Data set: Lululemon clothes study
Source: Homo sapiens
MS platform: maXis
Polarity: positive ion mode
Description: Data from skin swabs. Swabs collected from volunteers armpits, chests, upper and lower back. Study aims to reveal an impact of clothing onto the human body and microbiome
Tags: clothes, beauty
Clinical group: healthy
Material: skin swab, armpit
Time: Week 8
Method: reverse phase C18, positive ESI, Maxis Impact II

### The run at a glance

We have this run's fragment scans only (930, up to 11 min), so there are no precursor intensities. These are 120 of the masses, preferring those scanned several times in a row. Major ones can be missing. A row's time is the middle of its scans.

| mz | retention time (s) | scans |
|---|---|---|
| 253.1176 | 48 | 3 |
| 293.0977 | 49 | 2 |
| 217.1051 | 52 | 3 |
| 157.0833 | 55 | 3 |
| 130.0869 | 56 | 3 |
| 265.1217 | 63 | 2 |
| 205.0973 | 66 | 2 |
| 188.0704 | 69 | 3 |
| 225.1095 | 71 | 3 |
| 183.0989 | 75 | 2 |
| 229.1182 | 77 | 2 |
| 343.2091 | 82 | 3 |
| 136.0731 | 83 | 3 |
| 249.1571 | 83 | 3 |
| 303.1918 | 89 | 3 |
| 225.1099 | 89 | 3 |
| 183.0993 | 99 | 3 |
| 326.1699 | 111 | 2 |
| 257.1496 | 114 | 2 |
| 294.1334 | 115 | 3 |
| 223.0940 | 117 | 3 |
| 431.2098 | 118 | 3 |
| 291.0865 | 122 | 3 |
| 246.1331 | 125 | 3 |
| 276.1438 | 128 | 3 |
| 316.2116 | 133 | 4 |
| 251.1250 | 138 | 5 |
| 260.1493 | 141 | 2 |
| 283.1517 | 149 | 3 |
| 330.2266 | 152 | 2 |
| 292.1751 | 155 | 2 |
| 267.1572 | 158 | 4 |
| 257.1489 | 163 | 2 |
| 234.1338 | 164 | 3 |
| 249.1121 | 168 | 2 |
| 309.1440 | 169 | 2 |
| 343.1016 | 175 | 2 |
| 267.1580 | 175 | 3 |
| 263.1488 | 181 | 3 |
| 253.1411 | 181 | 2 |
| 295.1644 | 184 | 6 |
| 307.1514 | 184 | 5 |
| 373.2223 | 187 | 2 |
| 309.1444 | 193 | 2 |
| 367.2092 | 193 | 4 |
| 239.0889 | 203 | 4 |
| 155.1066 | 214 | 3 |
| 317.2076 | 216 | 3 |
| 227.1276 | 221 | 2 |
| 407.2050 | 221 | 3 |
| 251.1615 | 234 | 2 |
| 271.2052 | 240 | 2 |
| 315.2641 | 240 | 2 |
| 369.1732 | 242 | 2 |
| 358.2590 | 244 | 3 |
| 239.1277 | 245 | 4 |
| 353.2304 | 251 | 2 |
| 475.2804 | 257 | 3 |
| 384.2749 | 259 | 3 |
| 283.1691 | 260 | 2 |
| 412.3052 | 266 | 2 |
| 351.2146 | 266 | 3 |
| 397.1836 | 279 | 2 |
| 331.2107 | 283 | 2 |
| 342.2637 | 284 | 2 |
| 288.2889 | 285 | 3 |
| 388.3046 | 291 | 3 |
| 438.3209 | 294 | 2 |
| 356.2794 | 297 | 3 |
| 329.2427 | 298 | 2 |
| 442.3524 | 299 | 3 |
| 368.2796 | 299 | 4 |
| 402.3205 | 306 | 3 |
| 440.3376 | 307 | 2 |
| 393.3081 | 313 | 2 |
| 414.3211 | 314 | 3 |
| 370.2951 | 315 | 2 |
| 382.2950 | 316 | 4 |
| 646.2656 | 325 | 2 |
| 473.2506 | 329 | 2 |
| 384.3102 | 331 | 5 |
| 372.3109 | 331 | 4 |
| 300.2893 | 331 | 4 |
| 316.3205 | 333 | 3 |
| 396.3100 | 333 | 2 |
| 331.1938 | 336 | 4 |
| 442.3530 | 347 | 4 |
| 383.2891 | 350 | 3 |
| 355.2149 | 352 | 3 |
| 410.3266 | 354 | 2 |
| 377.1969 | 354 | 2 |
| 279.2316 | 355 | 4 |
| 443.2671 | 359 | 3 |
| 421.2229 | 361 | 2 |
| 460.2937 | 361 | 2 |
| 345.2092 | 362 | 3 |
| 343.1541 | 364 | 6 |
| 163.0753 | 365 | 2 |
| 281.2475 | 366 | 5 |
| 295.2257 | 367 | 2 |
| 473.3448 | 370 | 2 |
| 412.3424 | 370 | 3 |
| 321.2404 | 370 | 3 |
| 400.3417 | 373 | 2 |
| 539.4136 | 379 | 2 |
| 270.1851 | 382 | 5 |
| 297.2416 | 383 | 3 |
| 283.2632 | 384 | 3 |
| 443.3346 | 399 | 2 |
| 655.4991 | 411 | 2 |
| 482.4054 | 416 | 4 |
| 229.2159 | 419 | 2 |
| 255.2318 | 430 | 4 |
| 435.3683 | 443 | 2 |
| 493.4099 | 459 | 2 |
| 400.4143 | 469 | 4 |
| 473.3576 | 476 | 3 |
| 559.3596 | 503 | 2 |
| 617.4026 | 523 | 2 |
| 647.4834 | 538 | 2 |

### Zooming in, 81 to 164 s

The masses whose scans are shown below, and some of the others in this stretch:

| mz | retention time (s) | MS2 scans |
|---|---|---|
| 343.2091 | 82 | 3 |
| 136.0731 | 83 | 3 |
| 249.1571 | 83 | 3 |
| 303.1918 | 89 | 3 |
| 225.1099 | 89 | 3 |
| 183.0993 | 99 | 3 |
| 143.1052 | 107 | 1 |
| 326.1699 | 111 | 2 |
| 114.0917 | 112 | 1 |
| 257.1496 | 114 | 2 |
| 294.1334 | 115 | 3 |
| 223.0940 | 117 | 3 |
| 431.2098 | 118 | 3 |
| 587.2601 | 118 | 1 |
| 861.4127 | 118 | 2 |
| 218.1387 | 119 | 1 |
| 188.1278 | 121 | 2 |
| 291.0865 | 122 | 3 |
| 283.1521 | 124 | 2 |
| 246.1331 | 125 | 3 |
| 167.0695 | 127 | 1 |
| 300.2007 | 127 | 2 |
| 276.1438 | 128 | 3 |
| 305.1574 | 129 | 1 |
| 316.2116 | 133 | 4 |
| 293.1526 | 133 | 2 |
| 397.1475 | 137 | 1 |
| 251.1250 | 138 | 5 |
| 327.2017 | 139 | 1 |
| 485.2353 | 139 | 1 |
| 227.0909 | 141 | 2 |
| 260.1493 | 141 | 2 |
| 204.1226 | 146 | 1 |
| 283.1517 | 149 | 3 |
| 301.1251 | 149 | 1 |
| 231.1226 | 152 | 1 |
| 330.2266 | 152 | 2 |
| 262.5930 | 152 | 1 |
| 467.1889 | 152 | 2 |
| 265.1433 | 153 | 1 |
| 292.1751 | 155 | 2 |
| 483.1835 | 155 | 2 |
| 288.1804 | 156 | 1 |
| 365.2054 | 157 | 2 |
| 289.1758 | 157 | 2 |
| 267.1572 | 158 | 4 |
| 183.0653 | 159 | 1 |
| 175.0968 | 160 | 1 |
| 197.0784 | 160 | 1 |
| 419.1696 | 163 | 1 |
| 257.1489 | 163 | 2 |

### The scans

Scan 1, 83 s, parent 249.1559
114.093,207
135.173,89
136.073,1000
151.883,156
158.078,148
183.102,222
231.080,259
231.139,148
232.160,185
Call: Ion formula C12H22N2NaO2+; adduct and structure open. This scan alone may not settle the call. (p = 0.98).
Annotated peaks: 114.093 = C6H12NO+ (loss of C6H10NNaO); 136.073 = C6H11NNaO+ (loss of C6H11NO)

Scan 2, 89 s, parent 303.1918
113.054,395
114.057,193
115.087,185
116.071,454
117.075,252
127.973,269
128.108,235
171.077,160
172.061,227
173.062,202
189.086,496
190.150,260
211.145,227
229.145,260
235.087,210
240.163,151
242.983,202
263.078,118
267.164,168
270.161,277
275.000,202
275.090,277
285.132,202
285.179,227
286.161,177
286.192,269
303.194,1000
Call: Precursor loses H2O to 285.179. Low-mass fragments fit 116.071 C5H10NO2+, 115.087 C5H11N2O+.

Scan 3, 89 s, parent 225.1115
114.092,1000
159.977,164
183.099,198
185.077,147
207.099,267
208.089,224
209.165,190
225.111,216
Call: Unassigned.

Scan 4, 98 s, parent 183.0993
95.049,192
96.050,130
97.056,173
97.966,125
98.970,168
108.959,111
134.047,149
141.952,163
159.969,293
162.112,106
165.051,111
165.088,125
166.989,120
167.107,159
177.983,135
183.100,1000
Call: Best ion formula, uncertain: C10H15O3+. This scan alone may not settle the call.

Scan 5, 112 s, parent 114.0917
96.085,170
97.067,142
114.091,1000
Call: Best ion formula, uncertain: C6H12NO+. This scan alone may not settle the call.

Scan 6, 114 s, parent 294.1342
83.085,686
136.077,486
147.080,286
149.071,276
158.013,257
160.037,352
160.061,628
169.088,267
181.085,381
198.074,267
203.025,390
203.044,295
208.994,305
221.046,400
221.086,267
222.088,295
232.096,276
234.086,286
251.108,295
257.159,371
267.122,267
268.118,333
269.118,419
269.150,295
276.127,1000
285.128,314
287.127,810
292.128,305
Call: Best ion formula, uncertain: C15H20NO5+. This scan alone may not settle the call.

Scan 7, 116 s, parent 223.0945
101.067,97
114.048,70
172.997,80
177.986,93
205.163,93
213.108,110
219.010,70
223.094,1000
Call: Best ion formula, uncertain: C10H16NaO4+. This scan alone may not settle the call.

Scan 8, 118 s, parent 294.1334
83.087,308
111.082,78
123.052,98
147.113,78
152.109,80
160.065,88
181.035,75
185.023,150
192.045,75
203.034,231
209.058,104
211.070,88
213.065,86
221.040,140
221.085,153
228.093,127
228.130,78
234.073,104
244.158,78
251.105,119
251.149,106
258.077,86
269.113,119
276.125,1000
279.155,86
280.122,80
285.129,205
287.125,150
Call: Best ion formula, uncertain: C15H20NO5+. (p = 0.60).
Annotated peaks: 83.087 = C6H11+; 111.082 = C7H11O+ (loss of C8H9NO4); 209.058 = C14H9O2+; 276.125 = C15H18NO4+ (loss of H2O)

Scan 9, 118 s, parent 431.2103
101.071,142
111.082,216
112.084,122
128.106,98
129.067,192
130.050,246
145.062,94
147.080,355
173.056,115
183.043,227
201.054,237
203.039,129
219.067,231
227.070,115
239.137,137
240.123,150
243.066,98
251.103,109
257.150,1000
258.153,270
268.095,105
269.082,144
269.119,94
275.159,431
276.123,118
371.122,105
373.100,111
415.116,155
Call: Low-mass fragments fit 101.071 C4H9N2O+. Formula candidates: C22H31N4O3S+ 0.08.

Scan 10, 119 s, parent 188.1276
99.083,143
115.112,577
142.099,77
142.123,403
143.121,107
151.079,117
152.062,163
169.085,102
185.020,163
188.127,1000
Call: C9H18NO3+; most likely C9H17NO3 as [M+H]+. No structure assigned. (p = 0.88).
Structure candidates for C9H17NO3 [M+H]+, most likely first: 2-carbamoyl-3-methyl-2-propan-2-ylbutanoic acid, CC(C)C(C(N)=O)(C(=O)O)C(C)C (0.04); 2-amino-4-oxononanoic acid, CCCCCC(=O)CC(N)C(=O)O (0.04); CC(C)C(C)(C(N)=O)C(C)C(=O)O (in silico) (0.03); other (0.89)
Annotated peaks: 115.112 = C7H15O+ (loss of C2H3NO2); 142.123 = C8H16NO+ (loss of CH2O2); 188.127 = C9H18NO3+ precursor

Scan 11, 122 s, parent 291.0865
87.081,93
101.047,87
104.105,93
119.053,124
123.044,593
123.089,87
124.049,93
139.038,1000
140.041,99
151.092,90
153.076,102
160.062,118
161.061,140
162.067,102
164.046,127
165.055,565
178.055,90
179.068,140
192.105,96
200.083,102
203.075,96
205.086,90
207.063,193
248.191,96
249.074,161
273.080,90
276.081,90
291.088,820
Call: Tentatively epicatechin, Oc1cc(O)c2c(c1)OC(c1ccc(O)c(O)c1)C(O)C2 or a related isomer (C15H14O6, [M+H]+). (p = 0.55).
Structure candidates for C15H14O6 [M+H]+, most likely first: epicatechin, Oc1cc(O)c2c(c1)OC(c1ccc(O)c(O)c1)C(O)C2 (0.15); 2-(2,3-dihydroxyphenyl)-3,4-dihydro-2H-chromene-3,5,7-triol, Oc1cc(O)c2c(c1)OC(c1cccc(O)c1O)C(O)C2 (0.09); other (0.76)
Annotated peaks: 123.044 = C7H7O2+ (loss of C8H8O4); 139.038 = C7H7O3+ (loss of C8H8O3); 161.061 = C10H9O2+ (loss of C5H6O4); 165.055 = C9H9O3+ (loss of C6H6O3); 205.086 = C12H13O3+ (loss of C3H2O3); 207.063 = C11H11O4+ (loss of C4H4O2); 249.074 = C13H13O5+ (loss of C2H2O); 291.088 = C15H15O6+ precursor

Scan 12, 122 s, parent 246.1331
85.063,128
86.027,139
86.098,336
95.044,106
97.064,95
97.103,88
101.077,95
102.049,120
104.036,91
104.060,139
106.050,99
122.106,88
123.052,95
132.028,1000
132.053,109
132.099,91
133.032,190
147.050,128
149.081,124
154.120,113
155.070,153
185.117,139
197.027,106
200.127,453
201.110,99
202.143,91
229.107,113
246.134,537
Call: C11H20NO5+; most likely C11H19NO5 as [M+H]+. No structure assigned. (p = 0.74). Class: Carboxylic acids and derivatives.
Annotated peaks: 85.063 = C5H9O+ (loss of C6H11NO4); 86.098 = C5H12N+ (loss of C6H8O5); 97.064 = C6H9O+ (loss of C5H11NO4); 97.103 = C7H13+ (loss of C4H7NO5); 104.036 = C3H6NO3+ (loss of C8H14O2); 106.050 = C3H8NO3+ (loss of C8H12O2); 132.028 = C4H6NO4+ (loss of C7H14O); 149.081 = C6H13O4+ (loss of C5H7NO); 155.070 = C8H11O3+ (loss of C3H9NO2); 185.117 = C10H17O3+ (loss of CH3NO2); 200.127 = C10H18NO3+ (loss of CH2O2); 201.110 = C10H17O4+ (loss of CH3NO); 202.143 = C10H20NO3+ (loss of CO2); 229.107 = C11H17O5+ (loss of NH3); 246.134 = C11H20NO5+ precursor

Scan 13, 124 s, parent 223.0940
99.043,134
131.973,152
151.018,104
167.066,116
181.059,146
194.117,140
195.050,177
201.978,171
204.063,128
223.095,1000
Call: Best ion formula, uncertain: C10H16NaO4+. This ion alone may not settle the call.

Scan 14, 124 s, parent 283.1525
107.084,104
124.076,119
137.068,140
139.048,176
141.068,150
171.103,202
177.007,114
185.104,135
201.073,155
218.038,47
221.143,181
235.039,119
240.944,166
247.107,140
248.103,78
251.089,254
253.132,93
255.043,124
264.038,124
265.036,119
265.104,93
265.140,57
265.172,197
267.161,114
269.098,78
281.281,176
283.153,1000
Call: Best ion formula, uncertain: C15H23O5+. This scan alone may not settle the call. Some main peaks are unassigned, so the spectrum may be mixed.

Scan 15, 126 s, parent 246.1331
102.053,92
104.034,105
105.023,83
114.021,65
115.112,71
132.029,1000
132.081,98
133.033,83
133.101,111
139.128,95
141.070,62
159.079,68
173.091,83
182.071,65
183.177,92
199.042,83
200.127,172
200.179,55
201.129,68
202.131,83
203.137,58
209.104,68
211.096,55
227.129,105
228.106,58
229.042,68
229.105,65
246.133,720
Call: C11H20NO5+; most likely C11H19NO5 as [M+H]+. No structure assigned. This scan alone may not settle the call. (p = 0.72).
Annotated peaks: 104.034 = C3H6NO3+ (loss of C8H14O2); 114.021 = C4H4NO3+ (loss of C7H16O2); 115.112 = C7H15O+ (loss of C4H5NO4); 132.029 = C4H6NO4+ (loss of C7H14O); 132.081 = C9H10N+; 133.101 = C10H13+; 200.127 = C10H18NO3+ (loss of CH2O2); 211.096 = C11H15O4+ (loss of H2O + NH3); 229.105 = C11H17O5+ (loss of NH3); 246.133 = C11H20NO5+ precursor

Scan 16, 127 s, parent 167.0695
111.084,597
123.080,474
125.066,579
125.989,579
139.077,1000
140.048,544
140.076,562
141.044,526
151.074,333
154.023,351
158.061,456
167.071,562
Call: Best ion formula, uncertain: C9H11O3+. This ion alone may not settle the call.

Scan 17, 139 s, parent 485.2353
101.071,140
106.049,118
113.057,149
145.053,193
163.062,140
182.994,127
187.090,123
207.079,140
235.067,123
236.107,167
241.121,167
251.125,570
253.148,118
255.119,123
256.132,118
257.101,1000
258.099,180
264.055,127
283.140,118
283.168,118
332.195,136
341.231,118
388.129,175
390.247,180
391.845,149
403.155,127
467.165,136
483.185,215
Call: Low-mass fragments fit 106.049 C3H8NO3+, 101.071 C4H9N2O+.

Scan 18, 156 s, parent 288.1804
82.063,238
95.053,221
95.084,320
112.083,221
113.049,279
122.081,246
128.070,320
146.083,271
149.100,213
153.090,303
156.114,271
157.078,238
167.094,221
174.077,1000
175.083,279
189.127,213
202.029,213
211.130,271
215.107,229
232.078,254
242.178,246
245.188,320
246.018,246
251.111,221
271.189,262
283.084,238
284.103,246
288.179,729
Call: Formula candidates: C14H26NO5+ 0.51. Top candidate: [M+H]+ of C14H25NO5. Under C14H26NO5+: assigned ions: 189.127 C13H17O+, 174.077 C7H12NO4+, 153.090 C9H13O2+, 128.070 C6H10NO2+, 122.081 C4H12NO3+, 95.084 C7H11+, 82.063 C5H8N+.

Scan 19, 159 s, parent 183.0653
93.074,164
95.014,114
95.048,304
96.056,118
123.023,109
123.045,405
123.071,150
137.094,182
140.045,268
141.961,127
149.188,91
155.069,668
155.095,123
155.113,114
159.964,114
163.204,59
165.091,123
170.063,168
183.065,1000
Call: Tentatively Syringaldehyde, COc1cc(C=O)cc(OC)c1O or a related isomer (C9H10O4, [M+H]+).

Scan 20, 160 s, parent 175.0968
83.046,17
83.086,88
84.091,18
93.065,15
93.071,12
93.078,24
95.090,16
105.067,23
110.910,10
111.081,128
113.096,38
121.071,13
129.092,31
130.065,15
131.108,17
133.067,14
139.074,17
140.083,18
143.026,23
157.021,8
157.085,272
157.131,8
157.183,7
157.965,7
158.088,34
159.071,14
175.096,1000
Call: [M+H]+ of C8H14O4, probably Suberic acid, O=C(O)CCCCCCC(=O)O. (p = 0.75). Class: Fatty Acyls.
Structure candidates for C8H14O4 [M+H]+, most likely first: Suberic acid, O=C(O)CCCCCCC(=O)O (0.75); other (0.25)
Annotated peaks: 83.086 = C6H11+ (loss of C2H4O4); 93.071 = C7H9+; 111.081 = C7H11O+ (loss of CH2O2 + H2O); 113.096 = C7H13O+ (loss of CH2O3); 129.092 = C7H13O2+ (loss of CH2O2); 131.108 = C7H15O2+ (loss of CO2); 139.074 = C8H11O2+ (loss of 2 H2O); 157.085 = C8H13O3+ (loss of H2O); 175.096 = C8H15O4+ precursor

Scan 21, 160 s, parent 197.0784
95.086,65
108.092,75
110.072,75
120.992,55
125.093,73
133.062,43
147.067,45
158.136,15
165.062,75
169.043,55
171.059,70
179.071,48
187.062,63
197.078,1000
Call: Appears at about the same time as scan 20, and together they fit one molecule, C8H14O4, as [M+H]+ there and [M+Na]+ here. So this ion is probably C8H14NaO4+.

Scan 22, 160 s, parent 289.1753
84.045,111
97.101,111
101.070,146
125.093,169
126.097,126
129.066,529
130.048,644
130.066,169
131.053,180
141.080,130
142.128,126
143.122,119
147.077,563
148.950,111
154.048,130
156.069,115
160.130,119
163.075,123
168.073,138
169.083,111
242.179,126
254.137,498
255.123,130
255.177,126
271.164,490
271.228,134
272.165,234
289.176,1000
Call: C13H25N2O5+; most likely C13H24N2O5 as [M+H]+. No structure assigned.

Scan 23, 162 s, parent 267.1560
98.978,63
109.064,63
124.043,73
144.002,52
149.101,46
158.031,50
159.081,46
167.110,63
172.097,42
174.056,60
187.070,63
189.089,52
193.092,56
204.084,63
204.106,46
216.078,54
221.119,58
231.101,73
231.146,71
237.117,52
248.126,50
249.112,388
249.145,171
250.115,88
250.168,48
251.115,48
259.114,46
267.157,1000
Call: Best ion formula, uncertain: C15H23O4+. This scan alone may not settle the call.

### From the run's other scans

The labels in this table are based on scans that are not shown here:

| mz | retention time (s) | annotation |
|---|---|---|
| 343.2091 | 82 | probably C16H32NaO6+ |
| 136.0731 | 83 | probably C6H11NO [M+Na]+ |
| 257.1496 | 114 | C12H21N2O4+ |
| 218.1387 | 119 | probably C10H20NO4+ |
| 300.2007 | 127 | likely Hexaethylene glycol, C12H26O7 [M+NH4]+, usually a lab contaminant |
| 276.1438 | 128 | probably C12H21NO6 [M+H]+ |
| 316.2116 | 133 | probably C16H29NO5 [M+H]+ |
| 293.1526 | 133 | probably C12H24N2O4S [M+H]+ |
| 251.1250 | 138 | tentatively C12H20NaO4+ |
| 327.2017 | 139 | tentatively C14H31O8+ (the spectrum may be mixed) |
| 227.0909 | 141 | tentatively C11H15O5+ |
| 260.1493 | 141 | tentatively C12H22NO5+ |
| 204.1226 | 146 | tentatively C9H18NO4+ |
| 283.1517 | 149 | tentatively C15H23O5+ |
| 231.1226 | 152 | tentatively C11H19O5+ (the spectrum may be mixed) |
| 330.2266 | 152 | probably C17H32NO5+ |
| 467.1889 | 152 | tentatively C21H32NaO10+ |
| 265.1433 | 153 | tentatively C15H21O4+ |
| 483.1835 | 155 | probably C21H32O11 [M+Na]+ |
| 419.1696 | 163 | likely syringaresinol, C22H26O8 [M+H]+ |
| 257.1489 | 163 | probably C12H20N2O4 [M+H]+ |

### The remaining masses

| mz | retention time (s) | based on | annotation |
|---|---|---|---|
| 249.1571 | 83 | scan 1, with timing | probably [2M+Na]+ of the molecule that gives 136.0731 (C6H11NO) |
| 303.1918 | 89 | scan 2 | unknown |
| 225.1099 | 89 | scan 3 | unknown |
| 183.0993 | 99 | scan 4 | tentatively C10H15O3+ |
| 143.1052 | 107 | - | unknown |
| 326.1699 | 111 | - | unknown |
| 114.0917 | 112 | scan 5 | tentatively C6H12NO+ |
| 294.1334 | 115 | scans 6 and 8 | tentatively C15H20NO5+ |
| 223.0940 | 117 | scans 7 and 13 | tentatively C10H16NaO4+ |
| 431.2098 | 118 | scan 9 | unknown |
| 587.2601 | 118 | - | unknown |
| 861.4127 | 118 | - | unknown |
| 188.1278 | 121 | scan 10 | probably C9H17NO3 [M+H]+ |
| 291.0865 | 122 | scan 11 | tentatively epicatechin or an isomer, C15H14O6 [M+H]+ |
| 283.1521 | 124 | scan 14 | tentatively C15H23O5+ (the spectrum may be mixed) |
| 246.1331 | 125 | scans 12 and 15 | probably C11H19NO5 [M+H]+ |
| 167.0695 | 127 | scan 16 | tentatively C9H11O3+ |
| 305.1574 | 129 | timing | probably [M+Na]+ of the molecule that gives 300.2007 (likely Hexaethylene glycol), usually a lab contaminant |
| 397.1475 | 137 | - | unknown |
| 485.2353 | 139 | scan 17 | unknown |
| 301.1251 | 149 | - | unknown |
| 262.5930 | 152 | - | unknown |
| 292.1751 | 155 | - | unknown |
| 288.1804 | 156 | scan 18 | unknown |
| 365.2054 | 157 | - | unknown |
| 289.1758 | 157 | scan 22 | probably C13H24N2O5 [M+H]+ |
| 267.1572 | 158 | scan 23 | tentatively C15H23O4+ |
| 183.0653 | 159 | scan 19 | tentatively Syringaldehyde or an isomer, C9H10O4 [M+H]+ |
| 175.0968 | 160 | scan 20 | likely Suberic acid, C8H14O4 [M+H]+ |
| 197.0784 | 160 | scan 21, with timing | probably [M+Na]+ of the molecule that gives 175.0968 (likely Suberic acid) |

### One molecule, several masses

- At 83 s, 2 masses probably come from one molecule, C6H11NO: 136.0731 [M+Na]+ and 249.1571 [2M+Na]+.
- At 127 s, 2 masses probably come from one molecule, likely Hexaethylene glycol (C12H26O7), usually a lab contaminant: 300.2007 [M+NH4]+ and 305.1574 [M+Na]+.
- At 160 s, 2 masses probably come from one molecule, likely Suberic acid (C8H14O4): 175.0968 [M+H]+ and 197.0784 [M+Na]+.